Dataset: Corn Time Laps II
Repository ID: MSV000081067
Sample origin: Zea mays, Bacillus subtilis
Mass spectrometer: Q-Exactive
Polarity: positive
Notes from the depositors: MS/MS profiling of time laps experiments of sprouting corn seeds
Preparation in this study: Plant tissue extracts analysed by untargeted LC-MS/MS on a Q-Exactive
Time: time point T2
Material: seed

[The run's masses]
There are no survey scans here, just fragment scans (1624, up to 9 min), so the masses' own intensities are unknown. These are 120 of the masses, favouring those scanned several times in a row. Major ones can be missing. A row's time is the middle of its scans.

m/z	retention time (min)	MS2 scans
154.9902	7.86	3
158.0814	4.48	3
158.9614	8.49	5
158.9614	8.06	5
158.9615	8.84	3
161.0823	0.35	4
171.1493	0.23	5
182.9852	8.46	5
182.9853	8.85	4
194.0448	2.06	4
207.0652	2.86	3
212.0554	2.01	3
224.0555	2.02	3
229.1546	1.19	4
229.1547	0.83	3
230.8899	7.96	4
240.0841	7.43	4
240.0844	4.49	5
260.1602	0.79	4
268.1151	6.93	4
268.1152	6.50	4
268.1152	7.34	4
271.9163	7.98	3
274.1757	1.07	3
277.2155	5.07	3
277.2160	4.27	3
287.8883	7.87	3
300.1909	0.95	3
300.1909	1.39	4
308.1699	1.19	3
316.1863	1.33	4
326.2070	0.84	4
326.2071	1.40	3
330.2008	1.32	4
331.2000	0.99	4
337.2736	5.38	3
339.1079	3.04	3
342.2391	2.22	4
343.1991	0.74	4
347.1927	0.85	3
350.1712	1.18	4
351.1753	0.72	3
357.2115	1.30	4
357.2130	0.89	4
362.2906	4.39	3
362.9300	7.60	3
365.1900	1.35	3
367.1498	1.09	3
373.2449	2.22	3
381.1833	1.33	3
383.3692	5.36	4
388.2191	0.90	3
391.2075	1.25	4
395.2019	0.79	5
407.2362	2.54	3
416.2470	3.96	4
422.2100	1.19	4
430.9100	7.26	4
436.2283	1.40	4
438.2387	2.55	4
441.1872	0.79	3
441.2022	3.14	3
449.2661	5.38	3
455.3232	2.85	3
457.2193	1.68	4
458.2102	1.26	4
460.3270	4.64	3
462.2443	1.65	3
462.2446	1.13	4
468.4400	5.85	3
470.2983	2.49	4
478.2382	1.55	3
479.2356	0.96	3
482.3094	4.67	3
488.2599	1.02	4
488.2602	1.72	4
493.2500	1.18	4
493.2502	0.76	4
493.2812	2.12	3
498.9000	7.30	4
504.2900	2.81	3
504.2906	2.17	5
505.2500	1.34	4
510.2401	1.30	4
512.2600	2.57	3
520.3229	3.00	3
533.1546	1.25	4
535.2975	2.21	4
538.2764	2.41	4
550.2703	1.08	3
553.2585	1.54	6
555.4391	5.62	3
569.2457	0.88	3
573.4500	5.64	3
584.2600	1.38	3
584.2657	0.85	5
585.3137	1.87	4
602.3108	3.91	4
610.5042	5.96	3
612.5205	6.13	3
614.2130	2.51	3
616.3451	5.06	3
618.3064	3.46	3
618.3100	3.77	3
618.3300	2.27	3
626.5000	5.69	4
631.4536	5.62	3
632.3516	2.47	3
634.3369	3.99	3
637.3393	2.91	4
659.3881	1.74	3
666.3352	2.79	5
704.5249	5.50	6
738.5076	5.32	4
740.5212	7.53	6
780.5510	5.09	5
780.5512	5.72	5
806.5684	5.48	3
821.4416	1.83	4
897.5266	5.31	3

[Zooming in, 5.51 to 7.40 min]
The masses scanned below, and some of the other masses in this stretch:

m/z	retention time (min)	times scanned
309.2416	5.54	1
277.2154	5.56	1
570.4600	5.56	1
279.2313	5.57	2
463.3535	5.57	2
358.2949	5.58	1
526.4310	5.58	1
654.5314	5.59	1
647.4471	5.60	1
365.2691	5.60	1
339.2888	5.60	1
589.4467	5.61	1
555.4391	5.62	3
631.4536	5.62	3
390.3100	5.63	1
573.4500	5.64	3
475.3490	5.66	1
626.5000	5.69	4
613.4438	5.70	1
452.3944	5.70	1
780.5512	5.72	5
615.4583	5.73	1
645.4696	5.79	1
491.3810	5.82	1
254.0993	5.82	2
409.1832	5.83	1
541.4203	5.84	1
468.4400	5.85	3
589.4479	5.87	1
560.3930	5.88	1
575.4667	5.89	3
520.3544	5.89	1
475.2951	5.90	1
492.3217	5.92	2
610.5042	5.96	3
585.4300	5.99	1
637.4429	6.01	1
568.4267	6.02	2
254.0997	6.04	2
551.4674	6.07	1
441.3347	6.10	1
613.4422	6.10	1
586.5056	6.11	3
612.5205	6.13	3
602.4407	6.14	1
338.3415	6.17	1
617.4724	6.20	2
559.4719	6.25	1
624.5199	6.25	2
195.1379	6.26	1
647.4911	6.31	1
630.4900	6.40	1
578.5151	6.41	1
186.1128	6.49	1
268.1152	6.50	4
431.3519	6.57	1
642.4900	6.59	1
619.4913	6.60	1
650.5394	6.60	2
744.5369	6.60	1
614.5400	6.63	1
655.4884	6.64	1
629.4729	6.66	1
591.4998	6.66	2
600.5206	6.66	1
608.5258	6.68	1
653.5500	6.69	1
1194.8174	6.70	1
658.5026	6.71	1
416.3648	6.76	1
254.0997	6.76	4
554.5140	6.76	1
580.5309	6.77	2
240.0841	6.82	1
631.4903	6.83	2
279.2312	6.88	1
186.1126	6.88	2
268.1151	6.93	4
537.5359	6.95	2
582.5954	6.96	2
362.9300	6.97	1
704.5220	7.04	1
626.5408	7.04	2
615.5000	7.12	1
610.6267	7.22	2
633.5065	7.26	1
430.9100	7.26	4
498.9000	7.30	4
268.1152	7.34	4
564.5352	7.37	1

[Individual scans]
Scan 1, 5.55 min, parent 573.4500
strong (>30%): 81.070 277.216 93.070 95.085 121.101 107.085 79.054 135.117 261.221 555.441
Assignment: Composition C36H61O5+; not identified further. A better scan would help confirm this.
Peaks: 79.054 C6H7+; 81.070 C6H9+; 93.070 C7H9+; 95.085 C7H11+; 107.085 C8H11+; 121.101 C9H13+; 135.117 C10H15+; 261.221 C18H29O+; 277.216 C18H29O2+; 555.441 C36H59O4+ loss of H2O

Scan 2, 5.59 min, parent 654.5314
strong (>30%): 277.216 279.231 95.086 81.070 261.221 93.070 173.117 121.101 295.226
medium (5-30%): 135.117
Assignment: By mass alone: 135.117 C10H15+, 121.101 C9H13+, 95.086 C7H11+, 93.070 C7H9+, 81.070 C6H9+. No formula scored well. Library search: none.

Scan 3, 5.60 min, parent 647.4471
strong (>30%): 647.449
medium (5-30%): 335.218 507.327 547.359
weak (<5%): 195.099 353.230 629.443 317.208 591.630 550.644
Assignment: Best ion formula, uncertain: C36H64NaO8+.
Peaks: 195.099 C9H16NaO3+; 317.208 C18H30NaO3+; 335.218 C18H32NaO4+; 507.327 C27H48NaO7+; 547.359 C30H52NaO7+; 629.443 C36H62NaO7+ loss of H2O; 647.449 precursor

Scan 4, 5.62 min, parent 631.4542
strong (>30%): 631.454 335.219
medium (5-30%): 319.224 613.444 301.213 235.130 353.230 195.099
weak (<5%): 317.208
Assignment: C36H64NaO7+; most likely C36H64O7 as [M+Na]+. No structure assigned. Class: Fatty Acyls.
Peaks: 195.099 C9H16NaO3+; 235.130 C12H20NaO3+; 301.213 C18H30NaO2+; 319.224 C18H32NaO3+; 335.219 C18H32NaO4+; 613.444 C36H62NaO6+ loss of H2O; 631.454 precursor

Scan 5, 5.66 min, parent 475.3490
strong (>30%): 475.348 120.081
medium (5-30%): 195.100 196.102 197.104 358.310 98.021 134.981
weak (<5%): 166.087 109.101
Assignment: C26H48N2NaO4+; most likely C26H48N2O4 as [M+Na]+. No structure assigned. This ion alone may not settle the call.
Peaks: 98.021 C2H5NNaO2+; 120.081 C8H10N+; 195.100 C9H16NaO3+; 475.348 precursor

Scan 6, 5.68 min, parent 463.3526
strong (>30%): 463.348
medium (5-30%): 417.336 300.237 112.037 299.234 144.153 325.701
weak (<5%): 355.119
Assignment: Composition C25H48N2NaO4+; not identified further. A better scan would help confirm this.

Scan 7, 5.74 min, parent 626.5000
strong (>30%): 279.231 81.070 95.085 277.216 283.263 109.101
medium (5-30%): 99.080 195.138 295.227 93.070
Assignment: Appears at about the same time as scan 4, and the two masses fit one molecule, C36H64O7, as [M+Na]+ there and [M+NH4]+ here. So this ion is probably C36H68NO7+.
Peaks: 81.070 C6H9+; 93.070 C7H9+; 95.085 C7H11+; 99.080 C6H11O+; 109.101 C8H13+; 195.138 C12H19O2+; 277.216 C18H29O2+; 279.231 C18H31O2+; 283.263 C18H35O2+; 295.227 C18H31O3+

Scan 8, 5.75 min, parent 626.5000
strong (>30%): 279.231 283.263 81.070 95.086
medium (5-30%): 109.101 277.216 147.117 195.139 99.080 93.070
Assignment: Elutes with scan 4, and the two masses fit one molecule, C36H64O7, as [M+Na]+ there and [M+NH4]+ here. The ion is then C36H68NO7+.
Peaks: 81.070 C6H9+; 93.070 C7H9+; 95.086 C7H11+; 99.080 C6H11O+; 109.101 C8H13+; 147.117 C11H15+; 195.139 C12H19O2+; 277.216 C18H29O2+; 279.231 C18H31O2+; 283.263 C18H35O2+

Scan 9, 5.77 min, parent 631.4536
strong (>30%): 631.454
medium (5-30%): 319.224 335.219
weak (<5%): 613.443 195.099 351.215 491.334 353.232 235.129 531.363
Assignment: C36H64NaO7+; most likely C36H64O7 as [M+Na]+. No structure assigned.
Peaks: 195.099 C9H16NaO3+; 319.224 C18H32NaO3+; 335.219 C18H32NaO4+; 613.443 C36H62NaO6+ loss of H2O; 631.454 precursor

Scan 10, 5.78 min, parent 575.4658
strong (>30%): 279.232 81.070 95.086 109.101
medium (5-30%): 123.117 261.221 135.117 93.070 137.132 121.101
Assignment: Best ion formula, uncertain: C36H63O5+.
Peaks: 81.070 C6H9+; 93.070 C7H9+; 95.086 C7H11+; 109.101 C8H13+; 121.101 C9H13+; 123.117 C9H15+; 135.117 C10H15+; 137.132 C10H17+; 261.221 C18H29O+; 279.232 C18H31O2+

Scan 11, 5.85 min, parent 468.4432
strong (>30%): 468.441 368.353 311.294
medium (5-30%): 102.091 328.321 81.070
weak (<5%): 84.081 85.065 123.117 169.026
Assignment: Likely CCCCCCCCCCCCCCCCCC(=O)OCCN1C(C)(C)CC(O)CC1(C)C or a close isomer (C29H57NO3, [M+H]+).
Peaks: 81.070 C6H9+; 84.081 C5H10N+; 102.091 C5H12NO+; 311.294 C20H39O2+; 328.321 C20H42NO2+; 368.353 C23H46NO2+; 468.441 precursor

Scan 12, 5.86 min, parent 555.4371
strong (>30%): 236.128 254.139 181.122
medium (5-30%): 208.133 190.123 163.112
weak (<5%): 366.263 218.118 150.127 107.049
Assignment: Best ion formula, uncertain: C31H59N2O6+.
Peaks: 163.112 C11H15O+; 181.122 C11H17O2+; 190.123 C12H16NO+; 208.133 C12H18NO2+; 236.128 C13H18NO3+; 254.139 C13H20NO4+

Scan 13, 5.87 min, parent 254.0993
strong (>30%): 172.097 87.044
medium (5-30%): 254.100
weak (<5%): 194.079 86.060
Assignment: Tentatively 2-[acetyl(2-acetyloxyethyl)amino]ethyl acetate, CC(=O)OCCN(CCOC(C)=O)C(C)=O (C10H17NO5, [M+Na]+). Class: Carboxylic acids and derivatives.
Ranked candidates for C10H17NO5 [M+Na]+: 2-[acetyl(2-acetyloxyethyl)amino]ethyl acetate, CC(=O)OCCN(CCOC(C)=O)C(C)=O 0.65; something else 0.35
Peaks: 87.044 C4H7O2+; 172.097 C8H14NO3+ loss of C2H3NaO2; 194.079 C8H13NNaO3+ loss of C2H4O2; 254.100 precursor

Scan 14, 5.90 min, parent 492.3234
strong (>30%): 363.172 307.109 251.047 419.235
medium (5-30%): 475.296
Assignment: Tentatively bis(2,4-ditert-butylphenyl) hydrogen phosphate, CC(C)(C)c1ccc(OP(=O)(O)Oc2ccc(C(C)(C)C)cc2C(C)(C)C)c(C(C)(C)C)c1 (C28H43O4P, [M+NH4]+).
Ranked candidates for C28H43O4P [M+NH4]+: bis(2,4-ditert-butylphenyl) hydrogen phosphate, CC(C)(C)c1ccc(OP(=O)(O)Oc2ccc(C(C)(C)C)cc2C(C)(C)C)c(C(C)(C)C)c1 0.64; bis(2,6-ditert-butylphenyl) hydrogen phosphate, CC(C)(C)c1cccc(C(C)(C)C)c1OP(=O)(O)Oc1c(C(C)(C)C)cccc1C(C)(C)C 0.04; bis(3,5-ditert-butylphenyl) hydrogen phosphate, CC(C)(C)c1cc(OP(=O)(O)Oc2cc(C(C)(C)C)cc(C(C)(C)C)c2)cc(C(C)(C)C)c1 0.03; something else 0.29
Peaks: 251.047 C12H12O4P+; 307.109 C16H20O4P+; 363.172 C20H28O4P+; 419.235 C24H36O4P+ loss of C4H11N; 475.296 C28H44O4P+ loss of NH3

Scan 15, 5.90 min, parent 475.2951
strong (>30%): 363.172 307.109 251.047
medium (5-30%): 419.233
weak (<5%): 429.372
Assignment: Elutes with scan 14, and the two masses fit one molecule, C28H43O4P, as [M+NH4]+ there and [M+H]+ here. Tentatively bis(2,4-ditert-butylphenyl) hydrogen phosphate, CC(C)(C)c1ccc(OP(=O)(O)Oc2ccc(C(C)(C)C)cc2C(C)(C)C)c(C(C)(C)C)c1 (C28H43O4P, [M+H]+). Class: Organic phosphoric acids and derivatives.
Ranked candidates for C28H43O4P [M+H]+: bis(2,4-ditert-butylphenyl) hydrogen phosphate, CC(C)(C)c1ccc(OP(=O)(O)Oc2ccc(C(C)(C)C)cc2C(C)(C)C)c(C(C)(C)C)c1 0.59; something else 0.41
Peaks: 251.047 C12H12O4P+; 307.109 C16H20O4P+; 363.172 C20H28O4P+; 419.233 C24H36O4P+ loss of C4H8

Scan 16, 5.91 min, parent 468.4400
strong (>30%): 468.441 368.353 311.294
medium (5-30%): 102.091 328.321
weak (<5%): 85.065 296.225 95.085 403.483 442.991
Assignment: [M+H]+ of C29H57NO3; a weak lead is CCCCCCCCCCCCCCCCCC(=O)OCCN1C(C)(C)CC(O)CC1(C)C or something close to it. Class: Fatty Acyls.
Peaks: 85.065 C5H9O+; 95.085 C7H11+; 102.091 C5H12NO+; 311.294 C20H39O2+; 328.321 C20H42NO2+; 368.353 C23H46NO2+; 468.441 precursor

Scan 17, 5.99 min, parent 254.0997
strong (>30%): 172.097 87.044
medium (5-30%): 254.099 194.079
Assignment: Tentatively 2-[acetyl(2-acetyloxyethyl)amino]ethyl acetate, CC(=O)OCCN(CCOC(C)=O)C(C)=O (C10H17NO5, [M+Na]+). Class: Carboxylic acids and derivatives.
Ranked candidates for C10H17NO5 [M+Na]+: 2-[acetyl(2-acetyloxyethyl)amino]ethyl acetate, CC(=O)OCCN(CCOC(C)=O)C(C)=O 0.65; something else 0.35
Peaks: 87.044 C4H7O2+; 172.097 C8H14NO3+ loss of C2H3NaO2; 194.079 C8H13NNaO3+ loss of C2H4O2; 254.099 precursor

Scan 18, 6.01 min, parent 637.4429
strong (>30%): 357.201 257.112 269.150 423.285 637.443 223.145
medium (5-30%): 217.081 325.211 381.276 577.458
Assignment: Candidate ion formulas, none certain: C35H61N2O8+ 0.19. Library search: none.

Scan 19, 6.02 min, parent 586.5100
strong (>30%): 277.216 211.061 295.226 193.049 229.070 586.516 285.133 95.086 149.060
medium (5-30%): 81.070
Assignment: By mass alone: 95.086 C7H11+, 81.070 C6H9+. No formula scored well. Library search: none.

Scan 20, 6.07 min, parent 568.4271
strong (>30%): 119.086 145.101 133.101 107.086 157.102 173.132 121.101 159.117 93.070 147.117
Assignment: By mass alone: 173.132 C13H17+, 159.117 C12H15+, 157.102 C12H13+, 147.117 C11H15+, 145.101 C11H13+, 133.101 C10H13+, 121.101 C9H13+, 119.086 C9H11+, 107.086 C8H11+, 93.070 C7H9+. Candidate ion formulas, none certain: C36H59NO2P+ 0.09. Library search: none.

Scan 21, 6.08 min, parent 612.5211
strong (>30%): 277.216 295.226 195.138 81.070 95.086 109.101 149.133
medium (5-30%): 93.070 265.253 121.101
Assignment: Best ion formula, uncertain: C36H70NO6+.
Peaks: 81.070 C6H9+; 93.070 C7H9+; 95.086 C7H11+; 109.101 C8H13+; 121.101 C9H13+; 149.133 C11H17+; 195.138 C12H19O2+; 265.253 C18H33O+; 277.216 C18H29O2+; 295.226 C18H31O3+

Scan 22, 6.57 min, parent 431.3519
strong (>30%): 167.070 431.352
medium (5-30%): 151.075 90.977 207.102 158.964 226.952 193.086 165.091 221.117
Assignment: Best ion formula, uncertain: C28H47O3+.
Ranked candidates for C28H46O3 [M+H]+: CC(=CCC1=C(O)C(C)=C(C)C(=O)C1=O)CCCC(C)CCCC(C)CCCC(C)C 0.14; CC1=C(C)C2=C(CCC(C)(CCCC(C)CCCC(C)CCCC(C)C)O2)C(=O)C1=O 0.12; something else 0.74
Peaks: 151.075 C9H11O2+; 165.091 C10H13O2+; 167.070 C9H11O3+; 193.086 C11H13O3+; 207.102 C12H15O3+; 221.117 C13H17O3+; 431.352 precursor

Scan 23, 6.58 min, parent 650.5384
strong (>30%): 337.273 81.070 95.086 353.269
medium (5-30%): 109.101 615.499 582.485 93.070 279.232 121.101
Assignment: C39H72NO6+; most likely C39H68O6 as [M+NH4]+. No structure assigned. Class: Glycerolipids. A better scan would help confirm this.
Peaks: 81.070 C6H9+; 93.070 C7H9+; 95.086 C7H11+; 109.101 C8H13+; 121.101 C9H13+; 279.232 C18H31O2+; 337.273 C21H37O3+; 353.269 C21H37O4+; 615.499 C39H67O5+ loss of H2O + NH3

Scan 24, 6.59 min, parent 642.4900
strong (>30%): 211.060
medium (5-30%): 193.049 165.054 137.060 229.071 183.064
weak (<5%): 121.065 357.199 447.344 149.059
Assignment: [M+NH4]+ of C36H64O8; a weak lead is 4,6-bis(tridecoxycarbonyl)cyclohexane-1,3-dicarboxylic acid, CCCCCCCCCCCCCOC(=O)C1CC(C(=O)OCCCCCCCCCCCCC)C(C(=O)O)CC1C(=O)O or something close to it. Class: Carboxylic acids and derivatives.
Peaks: 137.060 C8H9O2+; 165.054 C9H9O3+; 183.064 C9H11O4+; 193.049 C10H9O4+; 211.060 C10H11O5+; 229.071 C10H13O6+

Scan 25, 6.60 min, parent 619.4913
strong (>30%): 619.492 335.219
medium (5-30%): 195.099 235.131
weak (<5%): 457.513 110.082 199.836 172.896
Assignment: Candidate ion formulas, none certain: C36H68NaO6+ 0.10. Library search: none.

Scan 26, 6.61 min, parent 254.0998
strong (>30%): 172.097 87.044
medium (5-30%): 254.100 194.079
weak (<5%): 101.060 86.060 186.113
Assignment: Tentatively 2-[acetyl(2-acetyloxyethyl)amino]ethyl acetate, CC(=O)OCCN(CCOC(C)=O)C(C)=O (C10H17NO5, [M+Na]+).
Ranked candidates for C10H17NO5 [M+Na]+: 2-[acetyl(2-acetyloxyethyl)amino]ethyl acetate, CC(=O)OCCN(CCOC(C)=O)C(C)=O 0.65; something else 0.35
Peaks: 87.044 C4H7O2+; 172.097 C8H14NO3+ loss of C2H3NaO2; 194.079 C8H13NNaO3+ loss of C2H4O2; 254.100 precursor

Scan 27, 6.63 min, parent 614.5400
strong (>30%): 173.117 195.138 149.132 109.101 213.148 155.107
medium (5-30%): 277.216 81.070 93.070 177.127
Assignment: Best ion formula, uncertain: C36H72NO6+. This ion alone may not settle the call.
Peaks: 81.070 C6H9+; 93.070 C7H9+; 109.101 C8H13+; 149.132 C11H17+; 155.107 C9H15O2+; 173.117 C9H17O3+; 177.127 C12H17O+; 195.138 C12H19O2+; 213.148 C12H21O3+; 277.216 C18H29O2+

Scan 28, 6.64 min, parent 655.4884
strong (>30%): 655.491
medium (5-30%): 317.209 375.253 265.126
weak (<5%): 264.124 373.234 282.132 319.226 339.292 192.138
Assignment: Best ion formula, uncertain: C39H68NaO6+.
Peaks: 339.292 C21H39O3+; 373.234 C21H34NaO4+; 655.491 precursor

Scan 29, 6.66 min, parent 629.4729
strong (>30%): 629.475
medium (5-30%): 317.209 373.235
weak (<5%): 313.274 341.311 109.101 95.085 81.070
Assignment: Best ion formula, uncertain: C37H66NaO6+.
Peaks: 313.274 C19H37O3+; 317.209 C18H30NaO3+; 373.235 C21H34NaO4+; 629.475 precursor

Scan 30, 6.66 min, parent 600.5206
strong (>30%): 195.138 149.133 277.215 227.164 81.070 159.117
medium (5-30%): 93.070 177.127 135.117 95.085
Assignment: Best ion formula, uncertain: C35H70NO6+.
Peaks: 81.070 C6H9+; 93.070 C7H9+; 95.085 C7H11+; 135.117 C10H15+; 149.133 C11H17+; 159.117 C12H15+; 177.127 C12H17O+; 195.138 C12H19O2+; 227.164 C13H23O3+; 277.215 C18H29O2+

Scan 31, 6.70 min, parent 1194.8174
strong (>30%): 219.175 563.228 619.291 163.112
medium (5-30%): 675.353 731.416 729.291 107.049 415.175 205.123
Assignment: [M+NH4]+ of C73H108O12, probably Antioxidant 1010, CC(C)(C)c1cc(CCC(=O)OCC(COC(=O)CCc2cc(C(C)(C)C)c(O)c(C(C)(C)C)c2)(COC(=O)CCc2cc(C(C)(C)C)c(O)c(C(C)(C)C)c2)COC(=O)CCc2cc(C(C)(C)C)c(O)c(C(C)(C)C)c2)cc(C(C)(C)C)c1O.
Ranked candidates for C73H108O12 [M+NH4]+: Antioxidant 1010, CC(C)(C)c1cc(CCC(=O)OCC(COC(=O)CCc2cc(C(C)(C)C)c(O)c(C(C)(C)C)c2)(COC(=O)CCc2cc(C(C)(C)C)c(O)c(C(C)(C)C)c2)COC(=O)CCc2cc(C(C)(C)C)c(O)c(C(C)(C)C)c2)cc(C(C)(C)C)c1O 0.85; something else 0.15
Peaks: 107.049 C7H7O+ hydroxybenzyl; 163.112 C11H15O+; 205.123 C13H17O2+; 219.175 C15H23O+ (piece *Cc1cc(C(C)(C)C)c(O)c(C(C)(C)C)c1); 415.175 C23H27O7+; 675.353 C40H51O9+; 729.291 C41H45O12+; 731.416 C44H59O9+

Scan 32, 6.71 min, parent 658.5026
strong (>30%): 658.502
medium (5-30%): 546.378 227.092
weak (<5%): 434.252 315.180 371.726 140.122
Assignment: Candidate ion formulas, none certain: C40H68NO6+ 0.34. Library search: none.

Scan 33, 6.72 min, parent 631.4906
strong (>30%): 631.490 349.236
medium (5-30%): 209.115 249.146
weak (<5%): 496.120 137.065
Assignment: Best ion formula, uncertain: C37H68NaO6+.
Peaks: 209.115 C10H18NaO3+; 249.146 C13H22NaO3+; 631.490 precursor

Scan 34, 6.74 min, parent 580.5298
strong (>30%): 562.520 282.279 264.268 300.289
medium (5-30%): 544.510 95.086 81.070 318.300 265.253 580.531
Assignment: A weak lead: Cer 36:2;O3, C36H69NO4, [M+H]+.
Peaks: 81.070 C6H9+; 95.086 C7H11+; 264.268 C18H34N+; 265.253 C18H33O+; 282.279 C18H36NO+; 300.289 C18H38NO2+; 318.300 C18H40NO3+; 544.510 C36H66NO2+ loss of 2 H2O; 562.520 C36H68NO3+ loss of H2O; 580.531 precursor

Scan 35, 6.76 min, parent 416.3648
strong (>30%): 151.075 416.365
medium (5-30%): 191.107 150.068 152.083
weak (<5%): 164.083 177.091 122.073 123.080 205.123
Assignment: Candidate ion formulas, none certain: C24H51NO2P+ 0.15. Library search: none.

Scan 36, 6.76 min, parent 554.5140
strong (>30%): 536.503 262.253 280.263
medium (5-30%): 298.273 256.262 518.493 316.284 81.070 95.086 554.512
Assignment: A weak lead: Cer 34:1;O3, C34H67NO4, [M+H]+.
Peaks: 81.070 C6H9+; 95.086 C7H11+; 256.262 C16H34NO+; 262.253 C18H32N+; 280.263 C18H34NO+; 298.273 C18H36NO2+; 316.284 C18H38NO3+; 518.493 C34H64NO2+ loss of 2 H2O; 536.503 C34H66NO3+ loss of H2O; 554.512 precursor

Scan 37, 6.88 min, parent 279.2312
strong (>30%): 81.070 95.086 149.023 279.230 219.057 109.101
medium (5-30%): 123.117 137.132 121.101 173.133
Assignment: Composition C18H31O2+; not identified further. Class: Fatty Acyls.
Peaks: 81.070 C6H9+; 95.086 C7H11+; 109.101 C8H13+; 121.101 C9H13+; 123.117 C9H15+; 137.132 C10H17+; 279.230 precursor

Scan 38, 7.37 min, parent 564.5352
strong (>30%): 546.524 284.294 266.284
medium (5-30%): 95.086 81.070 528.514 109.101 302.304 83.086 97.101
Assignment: Composition C36H70NO3+; not identified further. Class: Sphingolipids.
Peaks: 81.070 C6H9+; 83.086 C6H11+; 95.086 C7H11+; 97.101 C7H13+; 109.101 C8H13+; 266.284 C18H36N+; 284.294 C18H38NO+; 302.304 C18H40NO2+; 528.514 C36H66NO+ loss of 2 H2O; 546.524 C36H68NO2+ loss of H2O

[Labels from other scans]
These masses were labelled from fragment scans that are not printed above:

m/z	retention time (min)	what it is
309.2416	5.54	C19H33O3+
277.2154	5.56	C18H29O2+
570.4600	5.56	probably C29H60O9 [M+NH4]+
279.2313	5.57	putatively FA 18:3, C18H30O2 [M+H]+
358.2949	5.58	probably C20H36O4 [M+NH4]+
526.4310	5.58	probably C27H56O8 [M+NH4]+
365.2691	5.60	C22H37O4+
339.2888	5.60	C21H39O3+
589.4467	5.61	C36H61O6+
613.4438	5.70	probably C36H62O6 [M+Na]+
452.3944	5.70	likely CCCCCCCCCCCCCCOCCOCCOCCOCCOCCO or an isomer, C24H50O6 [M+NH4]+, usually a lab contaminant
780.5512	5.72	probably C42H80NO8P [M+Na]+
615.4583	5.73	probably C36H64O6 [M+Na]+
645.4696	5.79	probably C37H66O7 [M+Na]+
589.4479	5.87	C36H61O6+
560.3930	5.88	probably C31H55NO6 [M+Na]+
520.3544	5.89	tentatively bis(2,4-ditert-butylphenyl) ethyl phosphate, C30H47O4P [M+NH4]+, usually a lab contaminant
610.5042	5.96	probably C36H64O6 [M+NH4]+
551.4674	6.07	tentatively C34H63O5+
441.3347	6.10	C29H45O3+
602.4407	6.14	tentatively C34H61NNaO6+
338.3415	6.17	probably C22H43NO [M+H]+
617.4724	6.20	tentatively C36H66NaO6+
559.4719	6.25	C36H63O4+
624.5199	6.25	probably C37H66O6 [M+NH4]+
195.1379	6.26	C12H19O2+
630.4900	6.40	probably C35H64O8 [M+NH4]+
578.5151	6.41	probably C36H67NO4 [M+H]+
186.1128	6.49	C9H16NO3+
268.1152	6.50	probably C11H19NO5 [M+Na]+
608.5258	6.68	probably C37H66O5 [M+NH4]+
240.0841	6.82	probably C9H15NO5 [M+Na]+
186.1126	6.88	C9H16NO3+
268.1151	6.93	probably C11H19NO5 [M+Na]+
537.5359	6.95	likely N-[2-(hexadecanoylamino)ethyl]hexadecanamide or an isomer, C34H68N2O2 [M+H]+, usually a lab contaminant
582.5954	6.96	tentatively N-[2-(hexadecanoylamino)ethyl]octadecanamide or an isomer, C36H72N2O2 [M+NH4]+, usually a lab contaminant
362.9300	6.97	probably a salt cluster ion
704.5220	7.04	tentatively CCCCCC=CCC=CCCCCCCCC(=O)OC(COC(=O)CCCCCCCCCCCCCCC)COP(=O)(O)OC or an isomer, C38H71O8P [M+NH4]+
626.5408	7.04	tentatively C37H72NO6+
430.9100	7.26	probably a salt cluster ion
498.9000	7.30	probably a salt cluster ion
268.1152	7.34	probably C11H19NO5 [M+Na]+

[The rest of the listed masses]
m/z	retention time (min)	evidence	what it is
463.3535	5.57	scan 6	probably C25H48N2NaO4+
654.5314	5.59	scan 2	no label
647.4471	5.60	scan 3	tentatively C36H64NaO8+
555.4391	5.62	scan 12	tentatively C31H59N2O6+
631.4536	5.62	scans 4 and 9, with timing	probably [M+Na]+ of the molecule that gives 626.5000 (C36H64O7)
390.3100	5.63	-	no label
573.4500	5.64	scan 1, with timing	probably [M+H-2H2O]+ of the molecule that gives 626.5000 (C36H64O7)
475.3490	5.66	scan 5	probably C26H48N2O4 [M+Na]+
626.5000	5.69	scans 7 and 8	probably C36H64O7 [M+NH4]+
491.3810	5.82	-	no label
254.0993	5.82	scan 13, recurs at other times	tentatively 2-[acetyl(2-acetyloxyethyl)amino]ethyl acetate, C10H17NO5 [M+Na]+, usually a lab contaminant (perhaps background, or a peak's tail)
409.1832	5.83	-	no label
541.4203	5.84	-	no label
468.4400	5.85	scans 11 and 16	likely CCCCCCCCCCCCCCCCCC(=O)OCCN1C(C)(C)CC(O)CC1(C)C or an isomer, C29H57NO3 [M+H]+, usually a lab contaminant
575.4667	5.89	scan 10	tentatively C36H63O5+
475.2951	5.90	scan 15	tentatively bis(2,4-ditert-butylphenyl) hydrogen phosphate, C28H43O4P [M+H]+, usually a lab contaminant
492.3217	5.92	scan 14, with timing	probably [M+NH4]+ of the molecule that gives 475.2951 (C28H43O4P), usually a lab contaminant
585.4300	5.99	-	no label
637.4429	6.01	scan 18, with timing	probably [M+2Na-H]+ of the molecule that gives 610.5042 (C36H64O6)
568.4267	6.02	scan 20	no label
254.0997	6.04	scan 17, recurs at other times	tentatively 2-[acetyl(2-acetyloxyethyl)amino]ethyl acetate, C10H17NO5 [M+Na]+, usually a lab contaminant (perhaps background, or a peak's tail)
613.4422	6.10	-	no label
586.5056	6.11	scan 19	no label
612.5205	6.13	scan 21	tentatively C36H70NO6+
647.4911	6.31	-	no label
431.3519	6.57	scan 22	tentatively C28H47O3+
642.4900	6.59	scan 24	tentatively 4,6-bis(tridecoxycarbonyl)cyclohexane-1,3-dicarboxylic acid or an isomer, C36H64O8 [M+NH4]+, usually a lab contaminant
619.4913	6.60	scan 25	no label
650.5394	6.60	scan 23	probably C39H68O6 [M+NH4]+
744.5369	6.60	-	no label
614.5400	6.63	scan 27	tentatively C36H72NO6+
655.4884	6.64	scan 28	tentatively C39H68NaO6+
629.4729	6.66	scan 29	tentatively C37H66NaO6+
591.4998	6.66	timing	probably [M+H]+ of the molecule that gives 608.5258 (C37H66O5)
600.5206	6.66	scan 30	tentatively C35H70NO6+
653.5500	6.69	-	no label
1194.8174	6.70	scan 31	likely Antioxidant 1010, C73H108O12 [M+NH4]+, usually a lab contaminant
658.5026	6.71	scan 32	no label
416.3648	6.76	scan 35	no label
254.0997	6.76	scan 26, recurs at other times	tentatively 2-[acetyl(2-acetyloxyethyl)amino]ethyl acetate, C10H17NO5 [M+Na]+, usually a lab contaminant (perhaps background, or a peak's tail)
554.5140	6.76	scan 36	tentatively Cer 34:1;O3, C34H67NO4 [M+H]+
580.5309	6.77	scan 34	tentatively Cer 36:2;O3, C36H69NO4 [M+H]+
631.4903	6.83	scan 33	tentatively C37H68NaO6+
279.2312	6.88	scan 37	C18H31O2+
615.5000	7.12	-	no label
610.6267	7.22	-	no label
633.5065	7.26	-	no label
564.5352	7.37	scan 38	C36H70NO3+

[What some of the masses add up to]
- At 5.69 min, 3 masses probably come from one molecule, C36H64O7: 626.5000 [M+NH4]+, 631.4536 [M+Na]+ and 573.4500 [M+H-2H2O]+.
- At 5.90 min, 2 masses probably come from one molecule, tentatively bis(2,4-ditert-butylphenyl) hydrogen phosphate (C28H43O4P), usually a lab contaminant: 475.2951 [M+H]+ and 492.3217 [M+NH4]+.
- At 5.96 min, 2 masses probably come from one molecule, C36H64O6: 610.5042 [M+NH4]+ and 637.4429 [M+2Na-H]+.
- At 6.68 min, 2 masses probably come from one molecule, C37H66O5: 608.5258 [M+NH4]+ and 591.4998 [M+H]+.